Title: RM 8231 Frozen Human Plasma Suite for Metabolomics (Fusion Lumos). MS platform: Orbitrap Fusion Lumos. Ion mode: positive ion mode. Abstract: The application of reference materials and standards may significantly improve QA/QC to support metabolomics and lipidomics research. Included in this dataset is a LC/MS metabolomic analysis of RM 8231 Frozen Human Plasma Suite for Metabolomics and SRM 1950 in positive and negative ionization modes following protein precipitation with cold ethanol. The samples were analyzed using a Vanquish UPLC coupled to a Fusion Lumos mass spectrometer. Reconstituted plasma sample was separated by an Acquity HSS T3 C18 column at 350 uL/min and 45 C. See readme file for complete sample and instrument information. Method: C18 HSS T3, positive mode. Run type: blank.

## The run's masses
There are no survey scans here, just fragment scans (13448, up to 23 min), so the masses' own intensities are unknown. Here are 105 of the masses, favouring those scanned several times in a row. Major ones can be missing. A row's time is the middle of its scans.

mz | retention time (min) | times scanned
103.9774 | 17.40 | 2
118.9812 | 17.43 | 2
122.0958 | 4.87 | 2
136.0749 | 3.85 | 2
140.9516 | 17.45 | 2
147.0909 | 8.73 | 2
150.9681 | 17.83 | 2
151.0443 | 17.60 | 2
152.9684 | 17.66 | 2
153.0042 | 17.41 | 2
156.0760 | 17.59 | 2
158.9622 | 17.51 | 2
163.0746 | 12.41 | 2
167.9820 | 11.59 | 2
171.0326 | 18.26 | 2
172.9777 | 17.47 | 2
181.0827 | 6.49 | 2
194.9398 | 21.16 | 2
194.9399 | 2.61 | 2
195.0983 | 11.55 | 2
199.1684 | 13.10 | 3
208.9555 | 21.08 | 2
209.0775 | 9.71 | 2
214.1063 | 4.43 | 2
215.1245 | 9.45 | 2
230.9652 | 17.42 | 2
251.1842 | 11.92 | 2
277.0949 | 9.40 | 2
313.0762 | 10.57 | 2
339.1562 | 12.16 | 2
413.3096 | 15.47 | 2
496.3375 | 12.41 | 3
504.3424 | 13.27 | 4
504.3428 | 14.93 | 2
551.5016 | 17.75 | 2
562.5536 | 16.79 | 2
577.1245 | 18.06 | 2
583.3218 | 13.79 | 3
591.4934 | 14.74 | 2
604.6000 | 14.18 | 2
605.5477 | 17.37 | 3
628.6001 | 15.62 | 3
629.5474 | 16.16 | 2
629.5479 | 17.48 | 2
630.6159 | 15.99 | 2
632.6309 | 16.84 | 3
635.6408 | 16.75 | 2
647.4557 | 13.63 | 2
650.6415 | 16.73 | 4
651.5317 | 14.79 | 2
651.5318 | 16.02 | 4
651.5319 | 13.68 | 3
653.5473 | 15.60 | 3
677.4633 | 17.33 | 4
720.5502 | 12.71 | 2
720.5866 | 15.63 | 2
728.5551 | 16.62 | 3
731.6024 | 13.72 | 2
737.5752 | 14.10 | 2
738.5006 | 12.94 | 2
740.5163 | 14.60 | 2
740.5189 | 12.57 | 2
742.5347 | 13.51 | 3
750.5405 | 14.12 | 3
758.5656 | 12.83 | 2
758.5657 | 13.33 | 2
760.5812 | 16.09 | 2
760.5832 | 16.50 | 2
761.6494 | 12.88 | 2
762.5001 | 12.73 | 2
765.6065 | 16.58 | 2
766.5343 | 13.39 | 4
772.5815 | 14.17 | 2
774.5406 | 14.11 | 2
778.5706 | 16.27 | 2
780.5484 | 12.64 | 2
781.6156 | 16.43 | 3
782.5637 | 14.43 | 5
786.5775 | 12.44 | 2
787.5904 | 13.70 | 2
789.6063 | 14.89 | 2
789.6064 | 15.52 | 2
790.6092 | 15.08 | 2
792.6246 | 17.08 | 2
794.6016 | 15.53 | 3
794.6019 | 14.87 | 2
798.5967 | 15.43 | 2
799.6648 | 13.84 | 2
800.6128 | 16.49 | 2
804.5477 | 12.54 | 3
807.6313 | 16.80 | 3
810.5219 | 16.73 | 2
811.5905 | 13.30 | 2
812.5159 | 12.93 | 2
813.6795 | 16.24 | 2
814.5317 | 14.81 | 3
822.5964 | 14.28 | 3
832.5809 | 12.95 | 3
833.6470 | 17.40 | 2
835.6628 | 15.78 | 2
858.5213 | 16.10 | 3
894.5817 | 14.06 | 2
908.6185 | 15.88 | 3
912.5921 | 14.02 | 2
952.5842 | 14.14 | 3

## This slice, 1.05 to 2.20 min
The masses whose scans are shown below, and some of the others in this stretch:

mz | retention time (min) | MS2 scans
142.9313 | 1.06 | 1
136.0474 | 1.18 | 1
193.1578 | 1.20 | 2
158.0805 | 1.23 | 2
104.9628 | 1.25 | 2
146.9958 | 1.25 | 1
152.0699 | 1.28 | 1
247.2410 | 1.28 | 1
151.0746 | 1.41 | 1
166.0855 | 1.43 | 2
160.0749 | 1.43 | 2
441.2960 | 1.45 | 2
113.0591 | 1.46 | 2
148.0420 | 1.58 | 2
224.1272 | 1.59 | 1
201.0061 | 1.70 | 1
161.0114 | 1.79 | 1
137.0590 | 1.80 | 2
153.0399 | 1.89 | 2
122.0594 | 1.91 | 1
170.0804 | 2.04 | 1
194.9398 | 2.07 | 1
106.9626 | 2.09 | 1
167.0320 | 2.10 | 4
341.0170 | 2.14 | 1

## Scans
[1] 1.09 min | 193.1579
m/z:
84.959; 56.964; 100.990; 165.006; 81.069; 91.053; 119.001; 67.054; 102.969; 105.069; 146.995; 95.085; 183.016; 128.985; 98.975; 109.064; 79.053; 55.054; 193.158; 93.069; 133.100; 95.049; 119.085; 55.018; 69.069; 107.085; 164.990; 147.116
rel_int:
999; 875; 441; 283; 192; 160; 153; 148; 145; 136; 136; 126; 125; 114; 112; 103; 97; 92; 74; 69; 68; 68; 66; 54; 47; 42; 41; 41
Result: Ion formula probably C13H21O+. Another ion of the same compound would help confirm this. Some main peaks are unassigned, so the spectrum may be mixed.

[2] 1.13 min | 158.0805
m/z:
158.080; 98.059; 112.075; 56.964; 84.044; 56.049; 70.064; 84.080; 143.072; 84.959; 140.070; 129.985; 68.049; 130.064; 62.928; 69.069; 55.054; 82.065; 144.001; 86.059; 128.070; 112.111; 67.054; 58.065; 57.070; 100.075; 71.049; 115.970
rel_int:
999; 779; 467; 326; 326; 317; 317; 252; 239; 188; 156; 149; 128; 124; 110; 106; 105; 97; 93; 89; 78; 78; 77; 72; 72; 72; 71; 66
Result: Losses from the precursor: H2O to 140.070, CH2O2 to 112.075, C2H4O2 to 98.059, C2H2O3 to 84.080. Ion formula probably C7H12NO3+. Estimated probability 0.58.
Possible structures for C7H11NO3 [M+H]+ (probability):
  0.20 N-acetylproline, CC(=O)N1CCCC1C(=O)O
  0.80 something else

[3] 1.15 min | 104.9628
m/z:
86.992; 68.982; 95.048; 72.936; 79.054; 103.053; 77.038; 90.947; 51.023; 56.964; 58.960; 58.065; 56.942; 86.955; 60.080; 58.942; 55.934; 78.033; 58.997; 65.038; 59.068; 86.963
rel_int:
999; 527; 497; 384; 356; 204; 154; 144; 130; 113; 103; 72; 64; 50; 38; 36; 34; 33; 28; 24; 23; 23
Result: Losses from the precursor: CH4O to 72.936.

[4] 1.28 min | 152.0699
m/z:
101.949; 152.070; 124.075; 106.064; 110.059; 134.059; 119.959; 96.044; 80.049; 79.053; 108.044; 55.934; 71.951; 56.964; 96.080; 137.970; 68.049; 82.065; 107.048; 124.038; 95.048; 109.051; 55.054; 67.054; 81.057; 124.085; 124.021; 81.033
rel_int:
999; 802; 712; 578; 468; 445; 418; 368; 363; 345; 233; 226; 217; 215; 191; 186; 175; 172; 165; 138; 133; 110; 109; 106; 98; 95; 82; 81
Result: Losses from the precursor: H2O to 134.059, CO to 124.075, C2H2O to 110.059, CH2O2 to 106.064. Ion formula C8H10NO2+; adduct and structure open. Estimated probability 1.00.
Possible structures for C8H11NO3 [M+H-H2O]+ (probability):
  0.15 1-(2-hydroxyethyl)-5-(hydroxymethyl)pyrrole-2-carbaldehyde, O=Cc1ccc(CO)n1CCO
  0.85 something else

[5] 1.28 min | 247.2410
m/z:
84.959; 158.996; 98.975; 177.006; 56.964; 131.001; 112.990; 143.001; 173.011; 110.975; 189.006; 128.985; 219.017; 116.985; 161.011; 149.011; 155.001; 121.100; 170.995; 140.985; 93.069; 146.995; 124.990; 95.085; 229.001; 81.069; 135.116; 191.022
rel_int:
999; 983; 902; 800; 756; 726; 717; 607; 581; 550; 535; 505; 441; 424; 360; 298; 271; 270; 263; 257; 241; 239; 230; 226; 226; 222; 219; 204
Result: Ion formula probably C18H31+. Possibly formed in the source. Some main peaks are unassigned, so the spectrum may be mixed.

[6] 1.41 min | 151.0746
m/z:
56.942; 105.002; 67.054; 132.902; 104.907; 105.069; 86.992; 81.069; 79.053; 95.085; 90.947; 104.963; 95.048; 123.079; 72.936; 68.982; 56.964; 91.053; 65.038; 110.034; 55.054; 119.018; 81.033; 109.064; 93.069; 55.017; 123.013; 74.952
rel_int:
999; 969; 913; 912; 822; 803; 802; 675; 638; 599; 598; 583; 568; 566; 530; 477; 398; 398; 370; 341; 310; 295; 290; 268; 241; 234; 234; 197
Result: Losses from the precursor: CO to 123.079, C2H2O to 109.064, CH2O2 to 105.069, C2H4O2 to 91.053. Ion formula probably C9H11O2+. This scan alone may not settle the call.

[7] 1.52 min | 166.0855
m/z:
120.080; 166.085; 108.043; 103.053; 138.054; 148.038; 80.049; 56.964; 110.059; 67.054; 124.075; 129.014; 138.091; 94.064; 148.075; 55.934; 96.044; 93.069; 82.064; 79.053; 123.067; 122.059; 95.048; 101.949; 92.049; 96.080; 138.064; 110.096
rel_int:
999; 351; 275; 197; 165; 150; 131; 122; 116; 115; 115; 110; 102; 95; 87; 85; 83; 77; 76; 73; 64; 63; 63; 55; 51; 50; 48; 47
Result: Losses from the precursor: CO to 138.091, C2H4 to 138.054, C2H2O to 124.075, CH2O2 to 120.080. [M+H]+ of C9H11NO2; best candidate, uncertain: Phenylalanine, NC(Cc1ccccc1)C(=O)O. Estimated probability 0.54.
Possible structures for C9H11NO2 [M+H]+ (probability):
  0.54 Phenylalanine, NC(Cc1ccccc1)C(=O)O
  0.46 something else

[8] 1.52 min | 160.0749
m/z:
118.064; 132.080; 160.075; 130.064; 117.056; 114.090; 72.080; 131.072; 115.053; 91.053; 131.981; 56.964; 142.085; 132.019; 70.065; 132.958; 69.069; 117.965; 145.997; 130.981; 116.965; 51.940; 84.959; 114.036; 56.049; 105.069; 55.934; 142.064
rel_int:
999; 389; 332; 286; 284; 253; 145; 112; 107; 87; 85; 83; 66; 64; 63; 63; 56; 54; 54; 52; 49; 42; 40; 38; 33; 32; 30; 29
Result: Losses from the precursor: CO to 132.080, CH2O to 130.064, C2H2O to 118.064, CH3NO to 115.053. [M+H]+ of C10H9NO; probably Indole-3-acetaldehyde, O=CCc1c[nH]c2ccccc12 or a near isomer. Estimated probability 0.75. Likely class: Indoles and derivatives.
Possible structures for C10H9NO [M+H]+ (probability):
  0.39 Indole-3-acetaldehyde, O=CCc1c[nH]c2ccccc12
  0.61 something else

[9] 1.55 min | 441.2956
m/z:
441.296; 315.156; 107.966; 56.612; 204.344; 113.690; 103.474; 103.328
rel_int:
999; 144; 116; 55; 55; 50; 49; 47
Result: Ion formula C26H42NaO4+; adduct and structure open. Another ion of the same compound would help confirm this.

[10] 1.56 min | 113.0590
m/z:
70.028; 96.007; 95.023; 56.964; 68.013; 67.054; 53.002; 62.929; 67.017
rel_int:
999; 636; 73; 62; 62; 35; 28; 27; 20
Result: Ion C6H9O2+, likely [M+H]+ of C6H8O2; structure open. Some main peaks are unassigned, so the spectrum may be mixed.

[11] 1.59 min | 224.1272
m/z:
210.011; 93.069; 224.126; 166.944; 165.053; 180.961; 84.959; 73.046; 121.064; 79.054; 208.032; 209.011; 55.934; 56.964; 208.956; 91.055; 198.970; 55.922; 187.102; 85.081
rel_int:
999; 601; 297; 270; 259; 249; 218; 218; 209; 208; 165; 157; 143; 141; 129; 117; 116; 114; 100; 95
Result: Losses from the precursor: C3H9N to 165.053. Ion formula probably C12H18NO3+. Some main peaks are unassigned, so the spectrum may be mixed.

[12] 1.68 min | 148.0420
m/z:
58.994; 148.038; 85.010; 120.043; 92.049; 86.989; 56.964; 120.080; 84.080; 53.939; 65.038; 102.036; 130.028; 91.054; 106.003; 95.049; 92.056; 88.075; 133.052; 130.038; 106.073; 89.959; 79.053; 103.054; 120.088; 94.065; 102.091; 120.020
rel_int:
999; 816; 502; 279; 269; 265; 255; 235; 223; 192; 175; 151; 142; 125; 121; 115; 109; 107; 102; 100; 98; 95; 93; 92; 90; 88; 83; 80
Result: Losses from the precursor: CH2O2 to 102.036. Fragments with one fitting formula: 88.075 C4H10NO+, 84.080 C5H10N+. Commonly read as 84.080 (lysine or pipecolate immonium), though other structures fit. Ranked ion formulas (unconfirmed): C5H10NO2S+, score 0.74. Top candidate: [M+H]+ of C5H9NO2S.

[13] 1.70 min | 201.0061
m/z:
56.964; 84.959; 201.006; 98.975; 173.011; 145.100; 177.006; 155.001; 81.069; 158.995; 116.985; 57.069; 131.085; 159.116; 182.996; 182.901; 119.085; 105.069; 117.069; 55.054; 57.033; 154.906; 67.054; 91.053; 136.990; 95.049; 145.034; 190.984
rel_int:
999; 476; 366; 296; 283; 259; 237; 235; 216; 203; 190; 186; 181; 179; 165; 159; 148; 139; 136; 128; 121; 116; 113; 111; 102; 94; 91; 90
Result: Likely calcium adduct ion: CaC6H9O5+. Estimated probability 0.59.

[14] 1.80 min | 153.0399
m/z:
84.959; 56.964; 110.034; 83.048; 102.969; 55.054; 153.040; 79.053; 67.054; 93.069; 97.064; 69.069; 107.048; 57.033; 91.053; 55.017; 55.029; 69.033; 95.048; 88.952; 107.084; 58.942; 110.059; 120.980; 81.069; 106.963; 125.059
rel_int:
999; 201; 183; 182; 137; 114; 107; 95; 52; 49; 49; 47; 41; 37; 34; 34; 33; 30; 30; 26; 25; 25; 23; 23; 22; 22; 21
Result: Losses from the precursor: HNCO to 110.034. Ion formula probably C5H5N4O2+. The call may need more than this one scan. Some main peaks are unassigned, so the spectrum may be mixed.

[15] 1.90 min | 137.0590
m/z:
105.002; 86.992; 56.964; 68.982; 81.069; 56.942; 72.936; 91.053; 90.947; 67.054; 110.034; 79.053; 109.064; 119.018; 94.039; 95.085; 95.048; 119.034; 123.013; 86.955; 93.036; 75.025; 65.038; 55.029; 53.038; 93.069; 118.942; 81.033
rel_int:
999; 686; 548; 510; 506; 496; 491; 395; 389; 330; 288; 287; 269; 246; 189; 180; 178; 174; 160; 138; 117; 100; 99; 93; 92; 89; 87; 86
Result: Losses from the precursor: CO to 109.064, C2H2O to 95.048, CH2O2 to 91.053. Ion formula probably C8H9O2+. Another ion of the same compound would help confirm this. Some main peaks are unassigned, so the spectrum may be mixed.

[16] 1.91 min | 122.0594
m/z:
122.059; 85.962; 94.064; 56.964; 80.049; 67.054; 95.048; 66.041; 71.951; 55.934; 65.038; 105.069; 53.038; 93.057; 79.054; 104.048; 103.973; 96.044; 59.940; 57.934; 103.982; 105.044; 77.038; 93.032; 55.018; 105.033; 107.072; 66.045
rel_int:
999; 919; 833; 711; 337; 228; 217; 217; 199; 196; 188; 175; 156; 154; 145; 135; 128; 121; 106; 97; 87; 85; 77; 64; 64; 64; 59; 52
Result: Losses from the precursor: HCN to 95.048, CO to 94.064, C2H2O to 80.049, HNCO to 79.054. Ion formula C7H8NO+; adduct and structure open.

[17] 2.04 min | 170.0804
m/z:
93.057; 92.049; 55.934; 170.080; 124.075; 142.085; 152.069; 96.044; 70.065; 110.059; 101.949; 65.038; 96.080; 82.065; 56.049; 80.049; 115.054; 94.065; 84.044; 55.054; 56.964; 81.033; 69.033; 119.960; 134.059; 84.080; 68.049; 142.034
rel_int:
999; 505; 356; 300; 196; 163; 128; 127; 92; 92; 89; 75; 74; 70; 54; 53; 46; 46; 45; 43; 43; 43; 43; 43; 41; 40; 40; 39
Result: Losses from the precursor: H2O to 152.069, CO to 142.085, CH2O2 to 124.075. Ion C8H12NO3+, likely [M+H]+ of C8H11NO3; structure open. Estimated probability 0.71.
Possible structures for C8H11NO3 [M+H]+ (probability):
  0.12 pyridoxine, Cc1ncc(CO)c(CO)c1O
  0.06 2-hydroxy-1-[1-(2-hydroxyethyl)pyrrol-2-yl]ethanone, O=C(CO)c1cccn1CCO
  0.04 7-(hydroxymethyl)-2,3-dihydro-1H-pyrrolizine-1,2-diol, OCc1ccn2c1C(O)C(O)C2
  0.78 something else

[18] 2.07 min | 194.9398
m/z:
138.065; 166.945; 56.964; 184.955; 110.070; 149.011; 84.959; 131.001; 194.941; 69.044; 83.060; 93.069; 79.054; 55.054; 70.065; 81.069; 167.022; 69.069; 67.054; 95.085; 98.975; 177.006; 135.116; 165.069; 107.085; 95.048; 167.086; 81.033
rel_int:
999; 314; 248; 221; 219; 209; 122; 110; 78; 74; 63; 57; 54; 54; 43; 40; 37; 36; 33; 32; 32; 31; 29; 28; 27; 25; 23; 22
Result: Losses from the precursor: CO to 166.945.

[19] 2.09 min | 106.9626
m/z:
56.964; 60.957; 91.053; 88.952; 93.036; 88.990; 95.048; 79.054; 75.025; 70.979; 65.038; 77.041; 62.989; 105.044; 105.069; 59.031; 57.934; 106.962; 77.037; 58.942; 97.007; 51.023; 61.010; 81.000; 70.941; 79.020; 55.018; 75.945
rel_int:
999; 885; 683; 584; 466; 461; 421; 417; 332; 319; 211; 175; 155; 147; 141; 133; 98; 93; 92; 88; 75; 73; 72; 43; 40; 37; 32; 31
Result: Losses from the precursor: H2O to 88.952, CH2O2 to 60.957.

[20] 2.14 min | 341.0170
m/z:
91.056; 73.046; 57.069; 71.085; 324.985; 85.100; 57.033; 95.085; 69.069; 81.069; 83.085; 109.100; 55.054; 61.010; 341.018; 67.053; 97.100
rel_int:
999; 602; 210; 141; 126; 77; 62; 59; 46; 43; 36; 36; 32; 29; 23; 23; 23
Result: Likely metal adduct ion. Estimated probability 0.82.

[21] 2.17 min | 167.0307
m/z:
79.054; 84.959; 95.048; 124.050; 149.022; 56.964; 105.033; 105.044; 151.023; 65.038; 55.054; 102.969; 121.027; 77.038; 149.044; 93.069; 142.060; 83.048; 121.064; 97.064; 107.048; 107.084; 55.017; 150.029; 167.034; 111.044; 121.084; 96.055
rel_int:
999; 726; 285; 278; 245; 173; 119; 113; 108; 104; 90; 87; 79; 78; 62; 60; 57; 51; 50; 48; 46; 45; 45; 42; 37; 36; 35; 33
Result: Ion formula probably C6H8NaO4+.

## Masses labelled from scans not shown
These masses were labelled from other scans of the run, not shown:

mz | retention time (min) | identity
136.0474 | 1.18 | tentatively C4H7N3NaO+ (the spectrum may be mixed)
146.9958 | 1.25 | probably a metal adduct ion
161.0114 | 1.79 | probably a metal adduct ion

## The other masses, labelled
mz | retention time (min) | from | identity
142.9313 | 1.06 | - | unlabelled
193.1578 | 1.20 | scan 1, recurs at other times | tentatively C13H21O+ (the spectrum may be mixed) (perhaps background, or a peak's tail)
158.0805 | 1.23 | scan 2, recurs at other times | tentatively C7H12NO3+ (perhaps background, or a peak's tail)
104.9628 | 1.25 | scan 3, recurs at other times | unlabelled (perhaps background, or a peak's tail)
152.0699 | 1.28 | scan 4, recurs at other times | C8H10NO2+ (perhaps background, or a peak's tail)
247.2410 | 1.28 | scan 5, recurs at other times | tentatively C18H31+ (the spectrum may be mixed) (perhaps background, or a peak's tail)
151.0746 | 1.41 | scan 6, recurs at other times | tentatively C9H11O2+ (perhaps background, or a peak's tail)
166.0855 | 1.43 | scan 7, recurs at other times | tentatively Phenylalanine, C9H11NO2 [M+H]+ (perhaps background, or a peak's tail)
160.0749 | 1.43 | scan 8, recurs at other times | likely Indole-3-acetaldehyde or an isomer, C10H9NO [M+H]+ (perhaps background, or a peak's tail)
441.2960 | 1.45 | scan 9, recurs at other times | probably C26H42NaO4+ (perhaps background, or a peak's tail)
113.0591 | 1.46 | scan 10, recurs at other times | probably C6H8O2 [M+H]+ (the spectrum may be mixed) (perhaps background, or a peak's tail)
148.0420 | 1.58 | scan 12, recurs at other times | unlabelled (perhaps background, or a peak's tail)
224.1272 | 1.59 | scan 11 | tentatively C12H18NO3+ (the spectrum may be mixed)
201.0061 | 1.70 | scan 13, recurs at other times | probably a calcium adduct ion (perhaps background, or a peak's tail)
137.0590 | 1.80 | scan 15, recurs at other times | tentatively C8H9O2+ (the spectrum may be mixed) (perhaps background, or a peak's tail)
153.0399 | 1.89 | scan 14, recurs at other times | tentatively C5H5N4O2+ (the spectrum may be mixed) (perhaps background, or a peak's tail)
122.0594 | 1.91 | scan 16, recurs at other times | probably C7H8NO+ (perhaps background, or a peak's tail)
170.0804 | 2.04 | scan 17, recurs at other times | probably C8H11NO3 [M+H]+ (perhaps background, or a peak's tail)
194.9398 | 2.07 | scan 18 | unlabelled
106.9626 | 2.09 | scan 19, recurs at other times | unlabelled (perhaps background, or a peak's tail)
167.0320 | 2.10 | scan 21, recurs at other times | tentatively C6H8NaO4+ (perhaps background, or a peak's tail)
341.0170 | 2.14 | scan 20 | probably a metal adduct ion